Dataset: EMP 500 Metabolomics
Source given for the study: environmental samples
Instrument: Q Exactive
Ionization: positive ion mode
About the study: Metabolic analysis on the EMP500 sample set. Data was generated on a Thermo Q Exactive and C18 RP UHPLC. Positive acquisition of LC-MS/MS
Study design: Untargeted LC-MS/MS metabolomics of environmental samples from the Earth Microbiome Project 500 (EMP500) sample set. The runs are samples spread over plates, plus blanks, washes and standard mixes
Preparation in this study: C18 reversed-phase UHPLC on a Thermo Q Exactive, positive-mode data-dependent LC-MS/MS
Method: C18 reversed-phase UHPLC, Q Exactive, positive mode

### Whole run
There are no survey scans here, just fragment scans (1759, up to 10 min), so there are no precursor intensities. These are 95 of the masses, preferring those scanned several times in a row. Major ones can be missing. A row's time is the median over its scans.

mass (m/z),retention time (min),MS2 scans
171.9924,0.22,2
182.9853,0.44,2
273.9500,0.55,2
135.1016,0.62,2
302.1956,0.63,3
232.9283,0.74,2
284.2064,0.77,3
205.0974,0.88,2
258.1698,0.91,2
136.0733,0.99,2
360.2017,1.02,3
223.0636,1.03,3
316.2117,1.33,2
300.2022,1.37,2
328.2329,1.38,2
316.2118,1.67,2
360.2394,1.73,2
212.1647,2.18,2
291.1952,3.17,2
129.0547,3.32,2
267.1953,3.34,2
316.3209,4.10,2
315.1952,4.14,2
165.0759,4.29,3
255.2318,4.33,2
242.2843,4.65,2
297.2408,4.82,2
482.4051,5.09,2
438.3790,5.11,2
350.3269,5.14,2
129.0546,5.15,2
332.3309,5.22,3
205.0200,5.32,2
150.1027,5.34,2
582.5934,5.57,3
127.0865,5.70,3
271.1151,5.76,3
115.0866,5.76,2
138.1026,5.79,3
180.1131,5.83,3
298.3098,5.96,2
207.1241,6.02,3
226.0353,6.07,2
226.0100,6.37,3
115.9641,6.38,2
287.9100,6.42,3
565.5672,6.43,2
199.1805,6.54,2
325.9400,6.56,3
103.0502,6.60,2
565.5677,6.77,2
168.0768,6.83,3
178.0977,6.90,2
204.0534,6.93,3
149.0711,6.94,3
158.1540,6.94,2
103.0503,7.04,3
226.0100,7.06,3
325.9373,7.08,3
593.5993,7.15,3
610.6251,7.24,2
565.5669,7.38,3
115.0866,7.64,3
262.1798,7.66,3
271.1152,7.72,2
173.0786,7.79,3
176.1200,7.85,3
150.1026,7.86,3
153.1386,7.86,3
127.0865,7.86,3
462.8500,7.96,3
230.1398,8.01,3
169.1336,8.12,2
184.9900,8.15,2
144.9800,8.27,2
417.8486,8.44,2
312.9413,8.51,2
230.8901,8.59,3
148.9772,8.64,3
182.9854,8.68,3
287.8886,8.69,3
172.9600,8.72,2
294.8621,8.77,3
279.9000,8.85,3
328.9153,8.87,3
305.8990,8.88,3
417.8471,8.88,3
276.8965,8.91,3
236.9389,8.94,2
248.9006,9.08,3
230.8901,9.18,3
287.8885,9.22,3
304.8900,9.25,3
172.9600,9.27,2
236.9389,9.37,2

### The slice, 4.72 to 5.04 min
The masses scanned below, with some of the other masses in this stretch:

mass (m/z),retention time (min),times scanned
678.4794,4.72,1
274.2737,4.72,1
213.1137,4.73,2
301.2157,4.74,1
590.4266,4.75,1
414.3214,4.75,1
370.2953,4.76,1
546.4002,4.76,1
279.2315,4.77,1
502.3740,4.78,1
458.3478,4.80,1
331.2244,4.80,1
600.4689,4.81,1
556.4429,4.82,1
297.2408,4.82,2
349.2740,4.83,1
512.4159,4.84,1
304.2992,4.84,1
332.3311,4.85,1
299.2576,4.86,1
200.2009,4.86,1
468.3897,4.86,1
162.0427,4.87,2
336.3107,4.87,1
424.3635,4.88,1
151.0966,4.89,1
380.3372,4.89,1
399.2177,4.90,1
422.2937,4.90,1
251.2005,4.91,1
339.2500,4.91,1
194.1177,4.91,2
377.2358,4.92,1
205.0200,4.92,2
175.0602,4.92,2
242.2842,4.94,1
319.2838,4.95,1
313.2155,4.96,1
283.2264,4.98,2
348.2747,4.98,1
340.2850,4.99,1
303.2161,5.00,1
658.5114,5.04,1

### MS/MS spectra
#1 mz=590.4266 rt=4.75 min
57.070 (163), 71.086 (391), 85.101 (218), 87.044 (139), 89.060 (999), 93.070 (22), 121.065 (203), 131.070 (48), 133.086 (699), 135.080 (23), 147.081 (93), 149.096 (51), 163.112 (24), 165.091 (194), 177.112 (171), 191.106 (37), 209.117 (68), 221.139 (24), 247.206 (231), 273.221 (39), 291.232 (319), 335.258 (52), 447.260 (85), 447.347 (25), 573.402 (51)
[M+NH4]+ of C31H56O9; a weak lead is CCCCCCCCCc1ccc(OCCOCCOCCOCCOCCOCCOCCOCCO)cc1 or something close to it. Estimated probability 0.52. Class: Phenol ethers.
Peaks:
  573.402: C31H57O9+ loss of NH3
  447.260: C22H39O9+ loss of C9H21N
  291.232: C19H31O2+
  247.206: C17H27O+
  209.117: C12H17O3+
  165.091: C10H13O2+
  149.096: C10H13O+
  147.081: C10H11O+
  131.070: C6H11O3+
  121.065: C8H9O+
  87.044: C4H7O2+
  85.101: C6H13+
  71.086: C5H11+
  57.070: C4H9+
Ranked candidates for C31H56O9 [M+NH4]+:
  CCCCCCCCCc1ccc(OCCOCCOCCOCCOCCOCCOCCOCCO)cc1: 30%
  CCCCCCC(C)(C)c1ccc(OCCOCCOCCOCCOCCOCCOCCOCCO)cc1: 20%
  none of these: 50%

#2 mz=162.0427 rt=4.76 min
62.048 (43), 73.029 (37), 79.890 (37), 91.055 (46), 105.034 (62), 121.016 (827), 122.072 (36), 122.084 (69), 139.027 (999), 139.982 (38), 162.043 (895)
Probably not a sample metabolite as such: calcium adduct ion, CaC2H10N4O2+. Estimated probability 0.67.

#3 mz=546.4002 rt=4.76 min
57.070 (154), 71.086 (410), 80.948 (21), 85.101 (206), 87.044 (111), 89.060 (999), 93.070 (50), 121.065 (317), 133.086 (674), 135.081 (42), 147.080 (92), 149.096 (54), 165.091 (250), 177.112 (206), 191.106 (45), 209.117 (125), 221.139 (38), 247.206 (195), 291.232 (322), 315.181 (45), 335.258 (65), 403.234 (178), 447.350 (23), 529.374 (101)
[M+NH4]+ of C29H52O8; a weak lead is CCCCCCCCCc1ccc(OCCOCCOCCOCCOCCOCCOCCO)cc1 or something close to it. Estimated probability 0.52. Class: Benzene and substituted derivatives.
Peaks:
  529.374: C29H53O8+ loss of NH3
  403.234: C20H35O8+ loss of C9H21N
  315.181: C16H27O6+
  291.232: C19H31O2+
  247.206: C17H27O+
  209.117: C12H17O3+
  191.106: C12H15O2+
  165.091: C10H13O2+
  149.096: C10H13O+
  147.080: C10H11O+
  135.081: C9H11O+
  121.065: C8H9O+
  93.070: C7H9+
  87.044: C4H7O2+
  85.101: C6H13+
  71.086: C5H11+
  57.070: C4H9+
Ranked candidates for C29H52O8 [M+NH4]+:
  CCCCCCCCCc1ccc(OCCOCCOCCOCCOCCOCCOCCO)cc1: 22%
  CCCCCCC(C)(C)c1ccc(OCCOCCOCCOCCOCCOCCOCCO)cc1: 18%
  none of these: 60%

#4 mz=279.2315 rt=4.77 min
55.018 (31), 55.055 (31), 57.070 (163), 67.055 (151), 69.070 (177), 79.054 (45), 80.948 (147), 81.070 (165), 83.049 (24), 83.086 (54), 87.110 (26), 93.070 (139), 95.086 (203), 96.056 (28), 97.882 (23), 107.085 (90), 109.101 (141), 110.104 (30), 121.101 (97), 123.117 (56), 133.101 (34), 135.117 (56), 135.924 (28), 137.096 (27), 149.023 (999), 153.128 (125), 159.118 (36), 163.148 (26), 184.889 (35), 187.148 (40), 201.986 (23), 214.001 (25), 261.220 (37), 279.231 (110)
Ion formula C18H31O2+; adduct and structure open. Estimated probability 1.00. Class: Fatty Acyls.
Peaks:
  279.231: precursor
  153.128: C10H17O+ loss of C8H14O
  135.117: C10H15+ loss of C8H16O2
  123.117: C9H15+ loss of C9H16O2
  121.101: C9H13+ loss of C9H18O2
  109.101: C8H13+ loss of C10H18O2
  107.085: C8H11+ loss of C10H20O2
  95.086: C7H11+ loss of C11H20O2
  93.070: C7H9+ loss of C11H22O2
  83.086: C6H11+ loss of C12H20O2
  81.070: C6H9+ loss of C12H22O2
  79.054: C6H7+
  69.070: C5H9+
  67.055: C5H7+
  57.070: C4H9+

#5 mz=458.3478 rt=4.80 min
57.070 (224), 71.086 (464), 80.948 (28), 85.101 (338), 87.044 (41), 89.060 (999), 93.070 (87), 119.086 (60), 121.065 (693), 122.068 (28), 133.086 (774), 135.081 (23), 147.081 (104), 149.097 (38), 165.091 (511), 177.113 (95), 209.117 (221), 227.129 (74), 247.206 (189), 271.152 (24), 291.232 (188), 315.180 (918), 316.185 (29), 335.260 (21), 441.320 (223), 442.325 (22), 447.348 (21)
Ion C25H48NO6+, likely [M+NH4]+ of C25H44O6; structure open. Estimated probability 0.99. Class: Benzene and substituted derivatives.
Peaks:
  441.320: C25H45O6+ loss of NH3
  315.180: C16H27O6+ loss of C9H21N
  247.206: C17H27O+
  227.129: C12H19O4+
  209.117: C12H17O3+
  165.091: C10H13O2+
  147.081: C10H11O+
  121.065: C8H9O+
  119.086: C9H11+
  93.070: C7H9+
  87.044: C4H7O2+
  85.101: C6H13+
  71.086: C5H11+
  57.070: C4H9+
Ranked candidates for C25H44O6 [M+NH4]+:
  CCCCCCC(C)(C)c1ccc(OCCOCCOCCOCCOCCO)cc1: 28%
  CCCCCCCCCc1ccc(OCCOCCOCCOCCOCCO)cc1: 14%
  none of these: 58%

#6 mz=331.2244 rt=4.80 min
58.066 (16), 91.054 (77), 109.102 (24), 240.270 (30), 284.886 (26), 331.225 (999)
Tentative composition C19H32NaO3+. Another ion of the same compound would help confirm this. Estimated probability 0.84.
Peaks:
  331.225: precursor
  109.102: C8H13+
  91.054: C7H7+

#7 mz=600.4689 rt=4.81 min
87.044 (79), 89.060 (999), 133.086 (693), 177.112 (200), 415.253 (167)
Likely Polidocanol, CCCCCCCCCCCCOCCOCCOCCOCCOCCOCCOCCOCCOCCO or a close isomer (C30H62O10, [M+NH4]+). Estimated probability 0.86. Class: Organooxygen compounds.
Peaks:
  415.253: C18H39O10+ loss of C12H27N
  177.112: C8H17O4+
  133.086: C6H13O3+
  89.060: C4H9O2+
  87.044: C4H7O2+

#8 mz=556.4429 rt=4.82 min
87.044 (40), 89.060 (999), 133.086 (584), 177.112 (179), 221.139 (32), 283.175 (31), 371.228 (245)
Likely Octaethylene glycol monododecyl ether, CCCCCCCCCCCCOCCOCCOCCOCCOCCOCCOCCOCCO or a close isomer (C28H58O9, [M+NH4]+). Estimated probability 0.74. Class: Organooxygen compounds.
Peaks:
  371.228: C16H35O9+ loss of C12H27N
  177.112: C8H17O4+
  133.086: C6H13O3+
  89.060: C4H9O2+
  87.044: C4H7O2+

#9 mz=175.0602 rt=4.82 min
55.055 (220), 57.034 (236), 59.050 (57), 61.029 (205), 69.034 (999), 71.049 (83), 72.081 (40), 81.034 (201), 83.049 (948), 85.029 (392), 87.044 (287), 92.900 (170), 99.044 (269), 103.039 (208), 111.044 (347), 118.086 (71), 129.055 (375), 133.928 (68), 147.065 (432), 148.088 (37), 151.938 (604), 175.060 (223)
Ion C7H11O5+, likely [M+H]+ of C7H10O5; structure open. Estimated probability 0.73.
Peaks:
  175.060: precursor
  147.065: C6H11O4+ loss of CO
  129.055: C6H9O3+ loss of CH2O2
  111.044: C6H7O2+ loss of CH2O2 + H2O
  103.039: C4H7O3+ loss of C3H4O2
  99.044: C5H7O2+ loss of C2H4O3
  87.044: C4H7O2+ loss of C3H4O3
  85.029: C4H5O2+ loss of C3H6O3
  83.049: C5H7O+ loss of C2H4O4
  81.034: C5H5O+ loss of C2H6O4
  71.049: C4H7O+ loss of C3H4O4
  69.034: C4H5O+ loss of C3H6O4
  61.029: C2H5O2+ loss of C5H6O3
  59.050: C3H7O+ loss of C4H4O4
  57.034: C3H5O+ loss of C4H6O4
  55.055: C4H7+ loss of C3H4O5
Ranked candidates:
  O=COC1COC2C(O)COC12 as [M+H]+: 41%
  [2-(3,4-dihydroxyoxolan-2-yl)-2-hydroxyethyl] formate, O=COCC(O)C1OCC(O)C1O as [M+H-H2O]+: 6%
  3,5,10,11-tetraoxatricyclo[6.2.1.02,6]undecan-7-ol, OC1C2COC(O2)C2OCOC12 as [M+H]+: 6%
  none of these: 47%

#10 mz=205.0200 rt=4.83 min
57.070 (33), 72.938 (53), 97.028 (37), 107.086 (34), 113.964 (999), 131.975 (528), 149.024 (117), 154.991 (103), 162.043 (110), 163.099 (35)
Likely inorganic or metal-containing ion. Estimated probability 0.80.

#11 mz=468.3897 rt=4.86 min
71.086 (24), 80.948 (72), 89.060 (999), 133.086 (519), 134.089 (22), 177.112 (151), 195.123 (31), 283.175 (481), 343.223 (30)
Ion C24H54NO7+, likely [M+NH4]+ of C24H50O7; structure open. Estimated probability 0.89. Class: Organooxygen compounds.
Peaks:
  283.175: C12H27O7+ loss of C12H27N
Ranked candidates for C24H50O7 [M+NH4]+:
  Hexaethylene glycol monododecyl ether, CCCCCCCCCCCCOCCOCCOCCOCCOCCOCCO: 15%
  CCCCCCCCCCC(C)OCCOCCOCCOCCOCCOCCO (in silico): 5%
  CCCCCCCC(CCCC)OCCOCCOCCOCCOCCOCCO: 4%
  none of these: 76%

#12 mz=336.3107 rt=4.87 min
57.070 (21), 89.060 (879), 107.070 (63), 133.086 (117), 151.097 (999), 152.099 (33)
Likely Triethylene Glycol Monododecyl Ether, CCCCCCCCCCCCOCCOCCOCCO or a close isomer (C18H38O4, [M+NH4]+). Estimated probability 0.78. Class: Organooxygen compounds.
Peaks:
  151.097: C6H15O4+ loss of C12H27N
  107.070: C4H11O3+

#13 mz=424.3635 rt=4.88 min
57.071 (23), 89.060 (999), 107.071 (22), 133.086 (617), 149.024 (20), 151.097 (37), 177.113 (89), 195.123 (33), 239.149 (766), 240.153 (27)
Likely Laureth-5, CCCCCCCCCCCCOCCOCCOCCOCCOCCO or a close isomer (C22H46O6, [M+NH4]+). Estimated probability 0.78. Class: Organooxygen compounds.
Peaks:
  239.149: C10H23O6+ loss of C12H27N
Ranked candidates for C22H46O6 [M+NH4]+:
  Laureth-5, CCCCCCCCCCCCOCCOCCOCCOCCOCCO: 49%
  CCCCCCCCCCC(C)OCCOCCOCCOCCOCCO: 17%
  CCCCCCCCCC(CC)OCCOCCOCCOCCOCCO: 9%
  CCCCCCCC(CCCC)OCCOCCOCCOCCOCCO: 4%
  none of these: 21%

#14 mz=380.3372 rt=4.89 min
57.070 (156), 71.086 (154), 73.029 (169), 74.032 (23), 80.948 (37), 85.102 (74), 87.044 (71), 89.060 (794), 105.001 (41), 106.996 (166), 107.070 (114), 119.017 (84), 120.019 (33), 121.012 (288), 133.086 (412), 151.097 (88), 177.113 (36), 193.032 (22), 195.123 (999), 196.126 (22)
[M+NH4]+ of C20H42O5; a weak lead is 3,6,9,12-Tetraoxatetracosan-1-ol, CCCCCCCCCCCCOCCOCCOCCOCCO or something close to it. Estimated probability 0.66. Class: Organooxygen compounds.
Peaks:
  195.123: C8H19O5+ loss of C12H27N
  151.097: C6H15O4+
  107.070: C4H11O3+
  87.044: C4H7O2+
  85.102: C6H13+
  73.029: C3H5O2+
  71.086: C5H11+
  57.070: C4H9+

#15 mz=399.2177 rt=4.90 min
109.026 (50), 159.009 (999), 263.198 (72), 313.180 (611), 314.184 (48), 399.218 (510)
Tentative composition C19H36NaO5S+. Estimated probability 0.71.
Peaks:
  399.218: precursor
  313.180: C15H30NaO3S+ loss of C4H6O2
  263.198: C15H28NaO2+ loss of C4H8O3S
  159.009: C4H8NaO3S+
  109.026: C4H6NaO2+

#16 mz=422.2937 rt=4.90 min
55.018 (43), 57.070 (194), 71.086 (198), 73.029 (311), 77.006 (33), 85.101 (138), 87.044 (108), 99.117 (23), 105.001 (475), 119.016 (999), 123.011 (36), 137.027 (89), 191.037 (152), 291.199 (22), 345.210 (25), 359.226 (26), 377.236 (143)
Ion C21H44NO5S+, likely [M+NH4]+ of C21H40O5S; structure open. Estimated probability 0.86. Class: Carboxylic acids and derivatives.
Peaks:
  377.236: C19H37O5S+ loss of C2H7N
  191.037: C7H11O4S+
  137.027: C4H9O3S+
  119.016: C4H7O2S+
  105.001: C3H5O2S+
  87.044: C4H7O2+
  85.101: C6H13+
  73.029: C3H5O2+
  71.086: C5H11+
  57.070: C4H9+
  55.018: C3H3O+

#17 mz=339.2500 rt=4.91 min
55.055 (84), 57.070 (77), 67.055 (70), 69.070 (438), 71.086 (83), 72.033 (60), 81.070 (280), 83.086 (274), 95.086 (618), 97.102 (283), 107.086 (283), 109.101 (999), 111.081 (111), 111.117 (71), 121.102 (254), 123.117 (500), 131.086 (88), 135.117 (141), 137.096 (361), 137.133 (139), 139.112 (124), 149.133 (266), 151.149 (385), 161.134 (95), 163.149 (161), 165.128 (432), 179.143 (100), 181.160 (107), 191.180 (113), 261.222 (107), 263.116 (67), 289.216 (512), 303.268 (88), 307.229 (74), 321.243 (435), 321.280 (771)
Tentative composition C18H36NaO4+. Another ion of the same compound would help confirm this. Estimated probability 0.81.
Peaks:
  261.222: C18H29O+
  179.143: C12H19O+
  165.128: C11H17O+
  163.149: C12H19+
  151.149: C11H19+
  149.133: C11H17+
  139.112: C9H15O+
  137.133: C10H17+
  137.096: C9H13O+
  135.117: C10H15+
  131.086: C10H11+
  123.117: C9H15+
  121.102: C9H13+
  111.117: C8H15+
  111.081: C7H11O+
  109.101: C8H13+
  107.086: C8H11+
  97.102: C7H13+
  95.086: C7H11+
  83.086: C6H11+
  81.070: C6H9+
  71.086: C5H11+
  69.070: C5H9+
  67.055: C5H7+
  57.070: C4H9+
  55.055: C4H7+

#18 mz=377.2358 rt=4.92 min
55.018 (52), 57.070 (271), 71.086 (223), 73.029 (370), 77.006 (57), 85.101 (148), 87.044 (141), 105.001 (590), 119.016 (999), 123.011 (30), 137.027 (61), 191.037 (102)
Ion C19H37O5S+, likely [M+H]+ of C19H36O5S; structure open. Estimated probability 0.89. Class: Carboxylic acids and derivatives.
Peaks:
  191.037: C7H11O4S+ loss of C12H26O
  137.027: C4H9O3S+
  119.016: C4H7O2S+
  105.001: C3H5O2S+
  87.044: C4H7O2+
  85.101: C6H13+
  77.006: C2H5OS+
  73.029: C3H5O2+
  71.086: C5H11+
  57.070: C4H9+
  55.018: C3H3O+

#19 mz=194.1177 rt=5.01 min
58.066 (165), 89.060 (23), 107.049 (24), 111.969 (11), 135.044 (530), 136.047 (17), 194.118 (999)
Ion C11H16NO2+, likely [M]+ of C11H16NO2; structure open. Estimated probability 0.88.
Peaks:
  194.118: precursor
  135.044: C8H7O2+ loss of C3H9N
  107.049: C7H7O+ loss of C4H9NO
  58.066: C3H8N+ loss of C8H8O2
Ranked candidates for C11H16NO2 [M]+:
  (4-carboxyphenyl)methyl-trimethylazanium, C[N+](C)(C)Cc1ccc(C(=O)O)cc1: 57%
  (3-carboxyphenyl)methyl-trimethylazanium, C[N+](C)(C)Cc1cccc(C(=O)O)c1: 6%
  none of these: 37%

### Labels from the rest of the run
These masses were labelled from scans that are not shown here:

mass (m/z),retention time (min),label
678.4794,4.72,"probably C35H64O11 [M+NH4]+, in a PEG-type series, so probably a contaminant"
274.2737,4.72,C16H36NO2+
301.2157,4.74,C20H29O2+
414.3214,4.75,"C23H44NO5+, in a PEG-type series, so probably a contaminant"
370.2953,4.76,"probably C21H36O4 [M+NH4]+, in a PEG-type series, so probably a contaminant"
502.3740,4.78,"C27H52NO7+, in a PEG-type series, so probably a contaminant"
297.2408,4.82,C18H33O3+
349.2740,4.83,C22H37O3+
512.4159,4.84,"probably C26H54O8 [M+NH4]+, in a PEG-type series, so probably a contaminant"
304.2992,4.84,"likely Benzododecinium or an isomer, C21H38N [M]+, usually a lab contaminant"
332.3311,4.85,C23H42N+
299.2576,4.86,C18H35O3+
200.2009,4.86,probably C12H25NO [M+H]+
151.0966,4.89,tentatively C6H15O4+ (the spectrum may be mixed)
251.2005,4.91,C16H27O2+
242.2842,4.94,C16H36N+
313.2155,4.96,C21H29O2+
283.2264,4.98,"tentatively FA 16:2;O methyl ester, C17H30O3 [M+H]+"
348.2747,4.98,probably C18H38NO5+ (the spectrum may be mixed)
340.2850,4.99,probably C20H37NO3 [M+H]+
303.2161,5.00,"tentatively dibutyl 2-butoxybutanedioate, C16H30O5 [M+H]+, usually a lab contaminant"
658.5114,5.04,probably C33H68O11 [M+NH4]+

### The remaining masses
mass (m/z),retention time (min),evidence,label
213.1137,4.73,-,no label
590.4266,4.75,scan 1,"tentatively CCCCCCCCCc1ccc(OCCOCCOCCOCCOCCOCCOCCOCCO)cc1 or an isomer, C31H56O9 [M+NH4]+, usually a lab contaminant"
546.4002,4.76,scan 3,"tentatively CCCCCCCCCc1ccc(OCCOCCOCCOCCOCCOCCOCCO)cc1 or an isomer, C29H52O8 [M+NH4]+, usually a lab contaminant"
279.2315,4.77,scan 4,C18H31O2+
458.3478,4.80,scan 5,"probably C25H44O6 [M+NH4]+, in a PEG-type series, so probably a contaminant"
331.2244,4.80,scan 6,tentatively C19H32NaO3+
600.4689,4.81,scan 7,"likely Polidocanol or an isomer, C30H62O10 [M+NH4]+, usually a lab contaminant"
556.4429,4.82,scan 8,"likely Octaethylene glycol monododecyl ether or an isomer, C28H58O9 [M+NH4]+, usually a lab contaminant"
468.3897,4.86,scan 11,"probably C24H50O7 [M+NH4]+, in a PEG-type series, so probably a contaminant"
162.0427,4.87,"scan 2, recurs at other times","probably a calcium adduct ion (perhaps background, or a peak's tail)"
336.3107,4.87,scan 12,"likely Triethylene Glycol Monododecyl Ether or an isomer, C18H38O4 [M+NH4]+, usually a lab contaminant"
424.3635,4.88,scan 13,"likely Laureth-5 or an isomer, C22H46O6 [M+NH4]+, usually a lab contaminant"
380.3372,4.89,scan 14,"tentatively 3,6,9,12-Tetraoxatetracosan-1-ol or an isomer, C20H42O5 [M+NH4]+, usually a lab contaminant"
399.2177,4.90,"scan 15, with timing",probably [M+Na]+ of the molecule that gives 377.2358 (C19H36O5S)
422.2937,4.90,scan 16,probably C21H40O5S [M+NH4]+
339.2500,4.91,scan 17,tentatively C18H36NaO4+
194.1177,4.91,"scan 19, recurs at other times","probably C11H16NO2 [M]+ (perhaps background, or a peak's tail)"
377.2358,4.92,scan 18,probably C19H36O5S [M+H]+
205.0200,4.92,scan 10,probably an inorganic or metal-containing ion
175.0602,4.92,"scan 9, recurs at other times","probably C7H10O5 [M+H]+ (perhaps background, or a peak's tail)"
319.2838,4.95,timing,"probably [M+H]+ of the molecule that gives 336.3107 (likely Triethylene Glycol Monododecyl Ether or an isomer), usually a lab contaminant"

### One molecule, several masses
- At 4.87 min, 2 masses probably come from one molecule, likely Triethylene Glycol Monododecyl Ether or an isomer (C18H38O4), usually a lab contaminant: 336.3107 [M+NH4]+ and 319.2838 [M+H]+.
- At 4.92 min, 2 masses probably come from one molecule, C19H36O5S: 377.2358 [M+H]+ and 399.2177 [M+Na]+.